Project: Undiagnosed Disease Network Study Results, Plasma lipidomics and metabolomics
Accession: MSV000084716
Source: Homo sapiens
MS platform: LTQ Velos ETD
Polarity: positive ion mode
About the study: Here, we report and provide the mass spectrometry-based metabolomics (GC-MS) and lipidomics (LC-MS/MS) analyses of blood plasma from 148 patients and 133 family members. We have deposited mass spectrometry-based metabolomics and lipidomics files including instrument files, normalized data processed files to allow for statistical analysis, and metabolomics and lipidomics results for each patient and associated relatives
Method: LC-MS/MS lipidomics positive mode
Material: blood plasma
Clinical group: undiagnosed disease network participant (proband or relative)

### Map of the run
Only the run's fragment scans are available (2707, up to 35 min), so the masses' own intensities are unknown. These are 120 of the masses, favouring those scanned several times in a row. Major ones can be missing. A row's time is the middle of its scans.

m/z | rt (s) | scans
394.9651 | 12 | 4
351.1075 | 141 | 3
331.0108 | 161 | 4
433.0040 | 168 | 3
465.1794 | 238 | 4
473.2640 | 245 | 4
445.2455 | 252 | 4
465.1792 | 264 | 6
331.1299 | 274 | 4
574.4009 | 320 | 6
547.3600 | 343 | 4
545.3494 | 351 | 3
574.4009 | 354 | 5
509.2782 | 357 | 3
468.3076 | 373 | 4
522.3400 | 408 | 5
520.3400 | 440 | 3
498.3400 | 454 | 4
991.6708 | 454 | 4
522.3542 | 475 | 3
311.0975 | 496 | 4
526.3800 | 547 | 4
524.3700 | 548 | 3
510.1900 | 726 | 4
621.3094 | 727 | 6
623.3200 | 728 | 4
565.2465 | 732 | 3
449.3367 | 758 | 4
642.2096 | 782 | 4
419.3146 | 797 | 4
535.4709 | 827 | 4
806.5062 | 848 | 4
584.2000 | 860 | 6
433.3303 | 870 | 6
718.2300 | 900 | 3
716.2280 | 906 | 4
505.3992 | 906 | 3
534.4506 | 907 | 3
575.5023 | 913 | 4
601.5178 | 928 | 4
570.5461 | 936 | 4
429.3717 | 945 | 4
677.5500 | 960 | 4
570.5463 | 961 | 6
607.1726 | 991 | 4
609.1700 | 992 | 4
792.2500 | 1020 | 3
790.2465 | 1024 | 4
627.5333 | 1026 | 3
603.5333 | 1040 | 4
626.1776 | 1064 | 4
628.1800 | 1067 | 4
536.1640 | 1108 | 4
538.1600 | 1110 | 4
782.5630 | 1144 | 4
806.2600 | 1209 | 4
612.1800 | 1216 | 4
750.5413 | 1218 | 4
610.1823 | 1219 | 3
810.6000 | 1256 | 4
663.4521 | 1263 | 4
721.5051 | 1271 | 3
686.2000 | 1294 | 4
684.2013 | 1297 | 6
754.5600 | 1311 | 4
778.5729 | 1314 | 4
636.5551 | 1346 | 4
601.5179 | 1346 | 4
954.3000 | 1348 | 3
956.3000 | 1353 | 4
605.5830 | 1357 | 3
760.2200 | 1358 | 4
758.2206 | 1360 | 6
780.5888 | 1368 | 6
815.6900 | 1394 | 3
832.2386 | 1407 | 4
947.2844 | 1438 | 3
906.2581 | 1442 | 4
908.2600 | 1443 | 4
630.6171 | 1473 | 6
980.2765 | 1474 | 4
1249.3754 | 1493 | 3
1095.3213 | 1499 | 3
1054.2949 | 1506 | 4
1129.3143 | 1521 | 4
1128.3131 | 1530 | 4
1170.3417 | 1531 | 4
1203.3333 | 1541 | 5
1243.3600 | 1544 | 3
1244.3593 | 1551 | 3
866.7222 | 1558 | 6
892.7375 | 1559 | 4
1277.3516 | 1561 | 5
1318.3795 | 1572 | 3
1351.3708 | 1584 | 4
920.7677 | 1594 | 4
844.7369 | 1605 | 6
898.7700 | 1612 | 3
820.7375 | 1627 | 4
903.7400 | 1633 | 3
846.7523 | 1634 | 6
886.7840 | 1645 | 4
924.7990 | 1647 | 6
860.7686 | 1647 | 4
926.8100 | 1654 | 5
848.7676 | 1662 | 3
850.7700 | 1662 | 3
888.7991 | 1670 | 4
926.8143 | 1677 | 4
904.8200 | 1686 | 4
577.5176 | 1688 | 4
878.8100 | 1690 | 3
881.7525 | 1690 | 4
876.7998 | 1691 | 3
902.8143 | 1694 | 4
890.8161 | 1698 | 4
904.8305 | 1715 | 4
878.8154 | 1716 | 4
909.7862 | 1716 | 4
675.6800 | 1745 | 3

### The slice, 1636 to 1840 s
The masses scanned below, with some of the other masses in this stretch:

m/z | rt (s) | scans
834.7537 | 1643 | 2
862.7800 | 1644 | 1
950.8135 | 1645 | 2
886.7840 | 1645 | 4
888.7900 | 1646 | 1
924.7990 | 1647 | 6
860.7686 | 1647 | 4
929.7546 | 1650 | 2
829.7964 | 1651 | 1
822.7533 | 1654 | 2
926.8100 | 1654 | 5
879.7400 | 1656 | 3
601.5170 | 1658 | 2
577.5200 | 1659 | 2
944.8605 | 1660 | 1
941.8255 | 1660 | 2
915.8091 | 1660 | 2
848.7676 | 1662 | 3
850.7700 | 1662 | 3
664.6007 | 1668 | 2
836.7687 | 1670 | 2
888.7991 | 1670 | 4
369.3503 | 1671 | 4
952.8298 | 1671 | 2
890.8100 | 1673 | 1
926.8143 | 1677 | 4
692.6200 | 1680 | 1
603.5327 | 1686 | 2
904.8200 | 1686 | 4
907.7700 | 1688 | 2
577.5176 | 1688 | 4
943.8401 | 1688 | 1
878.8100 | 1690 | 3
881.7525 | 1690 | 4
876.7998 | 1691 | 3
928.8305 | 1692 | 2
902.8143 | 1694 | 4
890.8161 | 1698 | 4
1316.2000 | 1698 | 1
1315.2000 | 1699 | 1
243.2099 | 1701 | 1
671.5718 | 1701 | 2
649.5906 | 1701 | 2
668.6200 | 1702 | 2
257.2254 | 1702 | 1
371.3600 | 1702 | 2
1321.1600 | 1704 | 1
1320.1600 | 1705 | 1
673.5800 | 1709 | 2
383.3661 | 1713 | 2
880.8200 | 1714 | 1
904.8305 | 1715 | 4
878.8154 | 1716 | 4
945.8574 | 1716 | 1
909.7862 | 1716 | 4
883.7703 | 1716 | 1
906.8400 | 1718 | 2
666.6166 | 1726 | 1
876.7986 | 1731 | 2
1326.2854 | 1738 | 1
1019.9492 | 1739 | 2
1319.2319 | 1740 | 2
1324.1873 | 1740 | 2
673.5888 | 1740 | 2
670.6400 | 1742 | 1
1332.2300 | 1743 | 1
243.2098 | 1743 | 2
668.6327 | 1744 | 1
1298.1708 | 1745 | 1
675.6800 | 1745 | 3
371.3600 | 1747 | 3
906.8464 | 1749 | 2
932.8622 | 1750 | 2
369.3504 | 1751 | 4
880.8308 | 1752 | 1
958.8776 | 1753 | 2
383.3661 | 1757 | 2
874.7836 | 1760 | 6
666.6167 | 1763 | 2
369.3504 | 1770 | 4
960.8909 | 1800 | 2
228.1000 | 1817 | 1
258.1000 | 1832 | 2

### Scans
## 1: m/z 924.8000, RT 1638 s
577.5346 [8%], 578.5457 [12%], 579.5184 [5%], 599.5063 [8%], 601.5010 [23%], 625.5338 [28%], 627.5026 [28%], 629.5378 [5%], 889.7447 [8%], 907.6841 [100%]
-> Ion formula C59H106NO6+; adduct and structure open. Some main peaks are unassigned, so the spectrum may be mixed.

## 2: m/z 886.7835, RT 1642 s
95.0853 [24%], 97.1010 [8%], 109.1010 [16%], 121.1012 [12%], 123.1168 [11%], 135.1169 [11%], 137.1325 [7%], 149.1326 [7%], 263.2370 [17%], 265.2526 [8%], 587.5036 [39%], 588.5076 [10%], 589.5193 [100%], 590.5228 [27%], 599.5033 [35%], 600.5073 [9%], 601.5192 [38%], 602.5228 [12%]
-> Lipid: TG 53:4 (C56H100O6, [M+NH4]+). Only the total of carbons and double bonds is known.

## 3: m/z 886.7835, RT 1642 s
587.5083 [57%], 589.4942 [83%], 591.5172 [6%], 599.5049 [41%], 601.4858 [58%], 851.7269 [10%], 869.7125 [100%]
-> Ion formula probably C56H104NO6+. Some main peaks are unassigned, so the spectrum may be mixed.

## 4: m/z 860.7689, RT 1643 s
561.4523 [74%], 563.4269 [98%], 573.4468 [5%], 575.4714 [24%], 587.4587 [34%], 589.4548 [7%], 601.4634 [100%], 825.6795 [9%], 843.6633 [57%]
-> Ion formula probably C54H102NO6+. This scan alone may not settle the call.

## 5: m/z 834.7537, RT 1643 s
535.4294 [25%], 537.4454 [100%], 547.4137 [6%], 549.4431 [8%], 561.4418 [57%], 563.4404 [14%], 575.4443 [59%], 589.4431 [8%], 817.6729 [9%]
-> Ion formula C52H100NO6+; adduct and structure open. This scan alone may not settle the call. Some main peaks are unassigned, so the spectrum may be mixed.

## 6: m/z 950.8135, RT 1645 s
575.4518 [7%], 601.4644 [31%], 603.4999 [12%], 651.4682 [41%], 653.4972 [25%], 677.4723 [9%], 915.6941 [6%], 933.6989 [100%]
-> Ion formula C61H108NO6+; adduct and structure open. This scan alone may not settle the call. Some main peaks are unassigned, so the spectrum may be mixed.

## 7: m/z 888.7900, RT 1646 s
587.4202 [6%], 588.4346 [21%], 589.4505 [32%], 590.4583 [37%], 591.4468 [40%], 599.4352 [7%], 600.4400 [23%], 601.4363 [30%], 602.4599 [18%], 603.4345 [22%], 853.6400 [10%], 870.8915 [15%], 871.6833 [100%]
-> Ion formula probably C56H104NO6+. The selected precursor is its M+2 isotope peak.

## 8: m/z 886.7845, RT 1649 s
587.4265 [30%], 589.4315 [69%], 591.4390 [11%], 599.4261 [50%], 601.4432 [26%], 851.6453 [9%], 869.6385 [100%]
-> Ion formula probably C56H104NO6+. Some main peaks are unassigned, so the spectrum may be mixed.

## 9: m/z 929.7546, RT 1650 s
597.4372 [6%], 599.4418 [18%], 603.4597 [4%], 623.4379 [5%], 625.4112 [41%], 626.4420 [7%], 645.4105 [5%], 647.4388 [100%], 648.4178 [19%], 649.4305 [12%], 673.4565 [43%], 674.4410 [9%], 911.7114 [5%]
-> Ion formula C59H102NaO6+; adduct and structure open. This scan alone may not settle the call. Some main peaks are unassigned, so the spectrum may be mixed.

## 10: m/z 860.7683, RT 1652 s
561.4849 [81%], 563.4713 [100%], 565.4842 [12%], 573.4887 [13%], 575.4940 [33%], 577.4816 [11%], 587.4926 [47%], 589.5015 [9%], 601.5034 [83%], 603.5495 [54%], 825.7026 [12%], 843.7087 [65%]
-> Ion formula C54H102NO6+; adduct and structure open.

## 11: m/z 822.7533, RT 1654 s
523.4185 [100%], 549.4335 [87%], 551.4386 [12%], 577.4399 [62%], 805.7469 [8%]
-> Ion formula probably C51H100NO6+. This scan alone may not settle the call. Some main peaks are unassigned, so the spectrum may be mixed.

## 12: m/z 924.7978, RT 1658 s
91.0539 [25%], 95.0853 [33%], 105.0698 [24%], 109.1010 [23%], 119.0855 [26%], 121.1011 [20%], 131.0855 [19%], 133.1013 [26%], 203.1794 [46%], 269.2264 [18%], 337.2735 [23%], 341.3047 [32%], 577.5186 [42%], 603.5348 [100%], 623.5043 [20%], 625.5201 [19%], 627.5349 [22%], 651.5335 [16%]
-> Level 3: TG 56:6 | C59H102O6 | [M+NH4]+. Only the total of carbons and double bonds is known.

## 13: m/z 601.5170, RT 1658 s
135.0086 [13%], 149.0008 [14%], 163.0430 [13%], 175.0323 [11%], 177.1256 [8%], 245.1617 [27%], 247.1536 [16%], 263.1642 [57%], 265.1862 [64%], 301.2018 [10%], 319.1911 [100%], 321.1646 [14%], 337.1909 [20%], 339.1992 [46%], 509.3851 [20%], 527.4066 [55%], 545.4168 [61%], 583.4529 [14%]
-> Ion formula probably C39H69O4+. This scan alone may not settle the call. Some main peaks are unassigned, so the spectrum may be mixed.

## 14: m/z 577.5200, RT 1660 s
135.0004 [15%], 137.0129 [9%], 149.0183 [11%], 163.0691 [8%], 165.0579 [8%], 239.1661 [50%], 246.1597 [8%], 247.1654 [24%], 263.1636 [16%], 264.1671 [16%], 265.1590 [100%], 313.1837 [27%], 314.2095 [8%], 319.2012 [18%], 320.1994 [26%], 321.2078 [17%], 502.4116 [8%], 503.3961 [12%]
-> Ion formula C37H69O4+; adduct and structure open. This scan alone may not settle the call.

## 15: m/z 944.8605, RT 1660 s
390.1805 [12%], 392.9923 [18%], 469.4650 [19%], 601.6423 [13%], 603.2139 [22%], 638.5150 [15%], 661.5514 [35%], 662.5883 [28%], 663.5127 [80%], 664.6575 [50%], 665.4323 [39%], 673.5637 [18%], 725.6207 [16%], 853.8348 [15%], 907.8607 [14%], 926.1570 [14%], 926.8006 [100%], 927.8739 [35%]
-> Ion formula probably C60H114NO6+.

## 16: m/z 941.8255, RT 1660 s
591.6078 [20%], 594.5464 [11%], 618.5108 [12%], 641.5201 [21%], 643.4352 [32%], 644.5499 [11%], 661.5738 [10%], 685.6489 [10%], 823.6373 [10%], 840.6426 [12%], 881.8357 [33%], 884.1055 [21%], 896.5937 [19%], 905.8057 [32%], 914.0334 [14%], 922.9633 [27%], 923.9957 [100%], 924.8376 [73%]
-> Losses from the precursor: 2 H2O to 905.8057. Ion formula C59H109N2O6+; adduct and structure open. This ion alone may not settle the call.

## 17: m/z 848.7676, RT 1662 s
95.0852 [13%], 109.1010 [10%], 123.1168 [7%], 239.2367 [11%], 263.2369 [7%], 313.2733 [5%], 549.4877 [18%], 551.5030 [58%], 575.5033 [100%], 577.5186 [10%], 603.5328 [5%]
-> [M+NH4]+ of TG 50:2, C53H98O6 (rule-based lipid annotation).

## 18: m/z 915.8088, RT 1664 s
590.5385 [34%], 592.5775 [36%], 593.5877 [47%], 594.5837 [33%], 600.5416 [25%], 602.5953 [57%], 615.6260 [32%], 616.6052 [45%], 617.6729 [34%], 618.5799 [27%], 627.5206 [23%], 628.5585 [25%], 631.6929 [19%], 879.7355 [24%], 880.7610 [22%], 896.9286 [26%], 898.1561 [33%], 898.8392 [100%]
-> Ion formula probably C57H107N2O6+. This ion alone may not settle the call.

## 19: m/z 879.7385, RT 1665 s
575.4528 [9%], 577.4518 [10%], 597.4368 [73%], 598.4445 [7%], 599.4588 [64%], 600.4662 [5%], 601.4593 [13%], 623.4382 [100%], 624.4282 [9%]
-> Ion formula C55H100NaO6+; adduct and structure open. This scan alone may not settle the call. Some main peaks are unassigned, so the spectrum may be mixed.

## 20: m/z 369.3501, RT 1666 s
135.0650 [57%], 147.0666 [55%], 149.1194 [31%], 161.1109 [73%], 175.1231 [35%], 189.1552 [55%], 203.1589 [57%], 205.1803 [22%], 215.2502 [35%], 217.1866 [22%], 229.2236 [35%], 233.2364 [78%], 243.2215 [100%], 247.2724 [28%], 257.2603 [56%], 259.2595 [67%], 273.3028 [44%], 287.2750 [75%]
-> Ion formula probably C27H45+. This scan alone may not settle the call. Some main peaks are unassigned, so the spectrum may be mixed.

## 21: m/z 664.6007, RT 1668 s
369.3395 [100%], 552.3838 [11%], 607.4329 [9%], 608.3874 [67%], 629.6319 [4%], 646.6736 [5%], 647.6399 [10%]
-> Ion formula probably C45H78NO2+. This scan alone may not settle the call.

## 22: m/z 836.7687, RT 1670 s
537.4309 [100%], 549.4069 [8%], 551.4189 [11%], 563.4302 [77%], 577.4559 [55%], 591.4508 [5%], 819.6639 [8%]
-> Ion formula C52H102NO6+; adduct and structure open. This scan alone may not settle the call. Some main peaks are unassigned, so the spectrum may be mixed.

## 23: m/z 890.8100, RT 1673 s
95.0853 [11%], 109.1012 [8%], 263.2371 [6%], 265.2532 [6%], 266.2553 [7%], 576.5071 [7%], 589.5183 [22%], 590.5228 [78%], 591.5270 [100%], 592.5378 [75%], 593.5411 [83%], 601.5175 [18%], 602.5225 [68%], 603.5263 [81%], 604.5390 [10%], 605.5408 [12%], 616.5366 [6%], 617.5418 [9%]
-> Ion formula C56H106NO6+; adduct and structure open. The selected precursor is its M+2 isotope peak.

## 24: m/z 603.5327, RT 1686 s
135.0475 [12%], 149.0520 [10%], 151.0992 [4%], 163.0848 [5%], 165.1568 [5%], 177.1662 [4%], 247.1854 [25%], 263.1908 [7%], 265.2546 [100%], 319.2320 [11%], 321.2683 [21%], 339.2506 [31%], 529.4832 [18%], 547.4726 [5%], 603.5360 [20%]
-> Ion formula C39H71O4+; adduct and structure open. This scan alone may not settle the call.

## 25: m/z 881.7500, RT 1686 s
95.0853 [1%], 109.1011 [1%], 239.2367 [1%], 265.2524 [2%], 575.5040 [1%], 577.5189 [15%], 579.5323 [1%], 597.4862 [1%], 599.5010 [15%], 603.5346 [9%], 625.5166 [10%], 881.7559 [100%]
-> Fragments with one fitting formula: 109.1011 C8H13+, 95.0853 C7H11+. Formula: undetermined. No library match.

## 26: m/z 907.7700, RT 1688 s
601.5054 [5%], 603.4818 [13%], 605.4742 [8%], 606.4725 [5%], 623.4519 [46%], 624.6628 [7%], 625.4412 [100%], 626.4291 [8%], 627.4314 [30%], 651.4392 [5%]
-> Ion formula C57H104NaO6+; adduct and structure open. This scan alone may not settle the call.

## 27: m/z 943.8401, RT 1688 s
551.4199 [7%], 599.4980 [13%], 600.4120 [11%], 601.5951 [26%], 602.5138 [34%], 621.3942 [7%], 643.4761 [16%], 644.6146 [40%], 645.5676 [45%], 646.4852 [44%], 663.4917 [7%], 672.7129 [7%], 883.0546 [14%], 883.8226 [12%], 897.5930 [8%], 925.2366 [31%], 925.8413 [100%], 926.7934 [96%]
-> Losses from the precursor: C2H4O2 to 883.8226. Ion formula probably C59H111N2O6+. This ion alone may not settle the call.

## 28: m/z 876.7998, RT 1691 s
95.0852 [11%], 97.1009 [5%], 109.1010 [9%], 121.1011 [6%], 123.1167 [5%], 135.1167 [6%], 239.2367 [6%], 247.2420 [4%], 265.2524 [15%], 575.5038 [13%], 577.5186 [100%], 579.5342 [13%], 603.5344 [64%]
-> triacylglycerol; TG 52:2; C55H102O6; [M+NH4]+. Sum composition; the individual chains are not resolved.

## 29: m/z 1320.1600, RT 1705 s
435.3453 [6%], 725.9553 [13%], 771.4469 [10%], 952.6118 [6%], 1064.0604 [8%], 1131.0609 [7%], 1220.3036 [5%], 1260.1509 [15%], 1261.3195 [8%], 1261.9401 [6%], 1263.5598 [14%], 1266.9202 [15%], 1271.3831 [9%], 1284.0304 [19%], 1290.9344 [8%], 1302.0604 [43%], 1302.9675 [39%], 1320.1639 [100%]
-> Ion formula probably C90H152NaO4+. This ion alone may not settle the call.

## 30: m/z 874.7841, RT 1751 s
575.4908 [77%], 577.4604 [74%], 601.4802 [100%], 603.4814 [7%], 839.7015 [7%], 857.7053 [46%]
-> Ion formula probably C55H104NO6+. Some main peaks are unassigned, so the spectrum may be mixed.

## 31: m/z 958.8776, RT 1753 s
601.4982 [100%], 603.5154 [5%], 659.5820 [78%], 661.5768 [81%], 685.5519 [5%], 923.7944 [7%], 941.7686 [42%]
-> Ion formula probably C61H116NO6+. This scan alone may not settle the call.

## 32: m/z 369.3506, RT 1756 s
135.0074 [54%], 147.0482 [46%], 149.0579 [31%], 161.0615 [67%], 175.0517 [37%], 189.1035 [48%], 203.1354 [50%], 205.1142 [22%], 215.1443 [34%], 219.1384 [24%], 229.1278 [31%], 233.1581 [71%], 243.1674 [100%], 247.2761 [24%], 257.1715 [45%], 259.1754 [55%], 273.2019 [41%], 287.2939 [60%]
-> Ion formula C27H45+; adduct and structure open. This scan alone may not settle the call. Some main peaks are unassigned, so the spectrum may be mixed.

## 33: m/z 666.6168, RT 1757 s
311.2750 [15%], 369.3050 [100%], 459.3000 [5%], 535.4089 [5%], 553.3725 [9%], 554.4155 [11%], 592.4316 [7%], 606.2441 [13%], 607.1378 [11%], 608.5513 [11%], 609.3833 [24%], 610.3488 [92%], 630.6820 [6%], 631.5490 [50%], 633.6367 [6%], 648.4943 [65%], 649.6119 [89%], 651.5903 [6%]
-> Ion formula probably C45H80NO2+. This scan alone may not settle the call. Some main peaks are unassigned, so the spectrum may be mixed.

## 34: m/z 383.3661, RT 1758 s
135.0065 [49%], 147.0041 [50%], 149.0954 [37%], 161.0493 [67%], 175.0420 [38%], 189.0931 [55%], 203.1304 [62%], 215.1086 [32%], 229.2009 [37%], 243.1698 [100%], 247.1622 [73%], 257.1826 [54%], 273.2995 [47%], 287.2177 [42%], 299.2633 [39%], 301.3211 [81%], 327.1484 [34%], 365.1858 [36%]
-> Ion formula C28H47+; adduct and structure open. This scan alone may not settle the call. Some main peaks are unassigned, so the spectrum may be mixed.

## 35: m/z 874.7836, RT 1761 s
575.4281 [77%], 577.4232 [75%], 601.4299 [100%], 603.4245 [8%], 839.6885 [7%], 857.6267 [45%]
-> Ion formula C55H104NO6+; adduct and structure open. This scan alone may not settle the call. Some main peaks are unassigned, so the spectrum may be mixed.

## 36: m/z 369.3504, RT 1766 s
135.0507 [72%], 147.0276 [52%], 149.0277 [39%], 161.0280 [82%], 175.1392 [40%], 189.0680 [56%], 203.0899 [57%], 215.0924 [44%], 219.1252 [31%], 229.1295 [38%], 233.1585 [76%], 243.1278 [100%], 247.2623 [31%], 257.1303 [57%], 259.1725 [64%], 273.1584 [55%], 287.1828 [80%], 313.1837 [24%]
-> Ion formula C27H45+; adduct and structure open. This scan alone may not settle the call. Some main peaks are unassigned, so the spectrum may be mixed.

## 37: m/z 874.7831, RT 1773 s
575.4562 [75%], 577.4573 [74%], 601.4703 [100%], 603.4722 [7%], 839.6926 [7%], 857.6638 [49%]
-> Ion formula C55H104NO6+; adduct and structure open. This scan alone may not settle the call. Some main peaks are unassigned, so the spectrum may be mixed.

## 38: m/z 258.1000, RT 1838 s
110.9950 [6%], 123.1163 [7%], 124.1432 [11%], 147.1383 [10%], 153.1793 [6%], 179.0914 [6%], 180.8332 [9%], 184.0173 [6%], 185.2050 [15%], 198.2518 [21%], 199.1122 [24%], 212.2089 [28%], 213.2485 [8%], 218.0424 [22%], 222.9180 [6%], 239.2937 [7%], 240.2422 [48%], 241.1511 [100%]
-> Fragments with one fitting formula: 123.1163 C9H15+. Formula: undetermined. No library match.

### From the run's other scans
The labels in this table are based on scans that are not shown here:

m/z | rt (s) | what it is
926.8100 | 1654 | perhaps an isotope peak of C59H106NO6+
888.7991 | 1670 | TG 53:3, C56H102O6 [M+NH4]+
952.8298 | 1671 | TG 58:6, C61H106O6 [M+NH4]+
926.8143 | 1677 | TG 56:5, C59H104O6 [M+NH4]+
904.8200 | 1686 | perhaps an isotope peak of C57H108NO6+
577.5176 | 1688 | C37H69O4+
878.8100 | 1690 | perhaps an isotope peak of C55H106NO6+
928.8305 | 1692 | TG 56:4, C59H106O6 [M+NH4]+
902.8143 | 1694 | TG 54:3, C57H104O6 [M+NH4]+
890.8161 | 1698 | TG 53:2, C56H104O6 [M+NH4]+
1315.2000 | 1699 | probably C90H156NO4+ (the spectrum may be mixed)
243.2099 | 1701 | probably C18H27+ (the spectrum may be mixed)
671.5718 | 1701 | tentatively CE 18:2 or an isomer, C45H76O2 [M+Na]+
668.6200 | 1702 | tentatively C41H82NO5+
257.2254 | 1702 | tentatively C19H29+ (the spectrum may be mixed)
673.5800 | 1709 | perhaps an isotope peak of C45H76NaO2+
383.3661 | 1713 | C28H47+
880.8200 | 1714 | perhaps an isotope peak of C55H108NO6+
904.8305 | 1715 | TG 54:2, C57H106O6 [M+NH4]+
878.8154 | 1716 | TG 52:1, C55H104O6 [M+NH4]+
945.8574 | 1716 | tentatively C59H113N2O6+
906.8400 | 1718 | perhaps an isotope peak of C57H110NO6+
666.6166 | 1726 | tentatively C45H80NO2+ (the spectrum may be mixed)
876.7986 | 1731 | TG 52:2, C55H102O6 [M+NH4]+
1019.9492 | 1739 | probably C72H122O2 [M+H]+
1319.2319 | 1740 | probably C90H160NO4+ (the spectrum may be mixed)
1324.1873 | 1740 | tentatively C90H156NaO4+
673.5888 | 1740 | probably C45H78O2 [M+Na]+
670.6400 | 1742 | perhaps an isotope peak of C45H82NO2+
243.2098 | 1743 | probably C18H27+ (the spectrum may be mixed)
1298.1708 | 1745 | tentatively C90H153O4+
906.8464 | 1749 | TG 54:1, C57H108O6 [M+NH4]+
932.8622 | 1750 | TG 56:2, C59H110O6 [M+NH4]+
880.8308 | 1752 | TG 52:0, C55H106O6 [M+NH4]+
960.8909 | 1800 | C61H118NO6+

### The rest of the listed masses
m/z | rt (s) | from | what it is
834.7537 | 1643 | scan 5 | probably C52H100NO6+ (the spectrum may be mixed)
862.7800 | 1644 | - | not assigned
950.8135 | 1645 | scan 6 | probably C61H108NO6+ (the spectrum may be mixed)
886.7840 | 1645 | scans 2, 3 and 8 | TG 53:4, C56H100O6 [M+NH4]+
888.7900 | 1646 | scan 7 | perhaps an isotope peak of C56H104NO6+
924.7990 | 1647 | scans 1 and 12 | TG 56:6, C59H102O6 [M+NH4]+
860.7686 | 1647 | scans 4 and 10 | tentatively C54H102NO6+
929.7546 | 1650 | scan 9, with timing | probably [M+Na]+ of the molecule that gives 924.7990 (TG 56:6)
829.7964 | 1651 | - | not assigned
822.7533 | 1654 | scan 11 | tentatively C51H100NO6+ (the spectrum may be mixed)
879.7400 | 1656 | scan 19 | probably C55H100NaO6+ (the spectrum may be mixed)
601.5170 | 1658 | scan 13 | tentatively C39H69O4+ (the spectrum may be mixed)
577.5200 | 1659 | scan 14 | probably C37H69O4+
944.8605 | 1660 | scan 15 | tentatively C60H114NO6+
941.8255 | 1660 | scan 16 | probably C59H109N2O6+
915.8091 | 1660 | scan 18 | tentatively C57H107N2O6+
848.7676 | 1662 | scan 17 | TG 50:2, C53H98O6 [M+NH4]+
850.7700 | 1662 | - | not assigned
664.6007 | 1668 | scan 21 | tentatively C45H78NO2+
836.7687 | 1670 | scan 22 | probably C52H102NO6+ (the spectrum may be mixed)
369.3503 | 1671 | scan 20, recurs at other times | tentatively C27H45+ (the spectrum may be mixed) (perhaps background, or a peak's tail)
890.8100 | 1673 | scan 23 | perhaps an isotope peak of C56H106NO6+
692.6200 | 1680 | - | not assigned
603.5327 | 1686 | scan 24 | probably C39H71O4+
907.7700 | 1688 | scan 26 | probably C57H104NaO6+
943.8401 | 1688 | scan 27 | tentatively C59H111N2O6+
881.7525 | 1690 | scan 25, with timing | probably [M+Na]+ of the molecule that gives 876.7998 (TG 52:2)
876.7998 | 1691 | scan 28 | TG 52:2, C55H102O6 [M+NH4]+
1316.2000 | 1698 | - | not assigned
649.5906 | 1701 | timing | probably [M+H]+ of the molecule that gives 671.5718 (tentatively CE 18:2 or an isomer)
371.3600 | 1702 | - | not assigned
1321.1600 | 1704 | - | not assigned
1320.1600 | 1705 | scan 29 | tentatively C90H152NaO4+
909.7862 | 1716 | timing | probably [M+Na]+ of the molecule that gives 904.8305 (TG 54:2)
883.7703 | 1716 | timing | probably [M+Na]+ of the molecule that gives 878.8154 (TG 52:1)
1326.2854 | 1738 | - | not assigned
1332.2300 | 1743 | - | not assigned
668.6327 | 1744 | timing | probably [M+NH4]+ of the molecule that gives 673.5888 (C45H78O2)
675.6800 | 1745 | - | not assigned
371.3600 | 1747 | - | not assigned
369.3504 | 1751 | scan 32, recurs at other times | probably C27H45+ (the spectrum may be mixed) (perhaps background, or a peak's tail)
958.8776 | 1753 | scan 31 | tentatively C61H116NO6+
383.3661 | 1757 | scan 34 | probably C28H47+ (the spectrum may be mixed)
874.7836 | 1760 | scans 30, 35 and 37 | tentatively C55H104NO6+ (the spectrum may be mixed)
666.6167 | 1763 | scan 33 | tentatively C45H80NO2+ (the spectrum may be mixed)
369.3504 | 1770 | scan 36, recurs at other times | probably C27H45+ (the spectrum may be mixed) (perhaps background, or a peak's tail)
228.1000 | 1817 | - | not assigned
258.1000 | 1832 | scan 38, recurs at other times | not assigned (perhaps background, or a peak's tail)

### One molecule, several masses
- At 1647 s, 2 masses probably come from one molecule, TG 56:6 (C59H102O6): 924.7990 [M+NH4]+ and 929.7546 [M+Na]+.
- At 1691 s, 2 masses probably come from one molecule, TG 52:2 (C55H102O6): 876.7998 [M+NH4]+ and 881.7525 [M+Na]+.
- At 1701 s, 2 masses probably come from one molecule, tentatively CE 18:2 or an isomer (C45H76O2): 671.5718 [M+Na]+ and 649.5906 [M+H]+.
- At 1715 s, 2 masses probably come from one molecule, TG 54:2 (C57H106O6): 904.8305 [M+NH4]+ and 909.7862 [M+Na]+.
- At 1716 s, 2 masses probably come from one molecule, TG 52:1 (C55H104O6): 878.8154 [M+NH4]+ and 883.7703 [M+Na]+.
- At 1740 s, 2 masses probably come from one molecule, C45H78O2: 673.5888 [M+Na]+ and 668.6327 [M+NH4]+.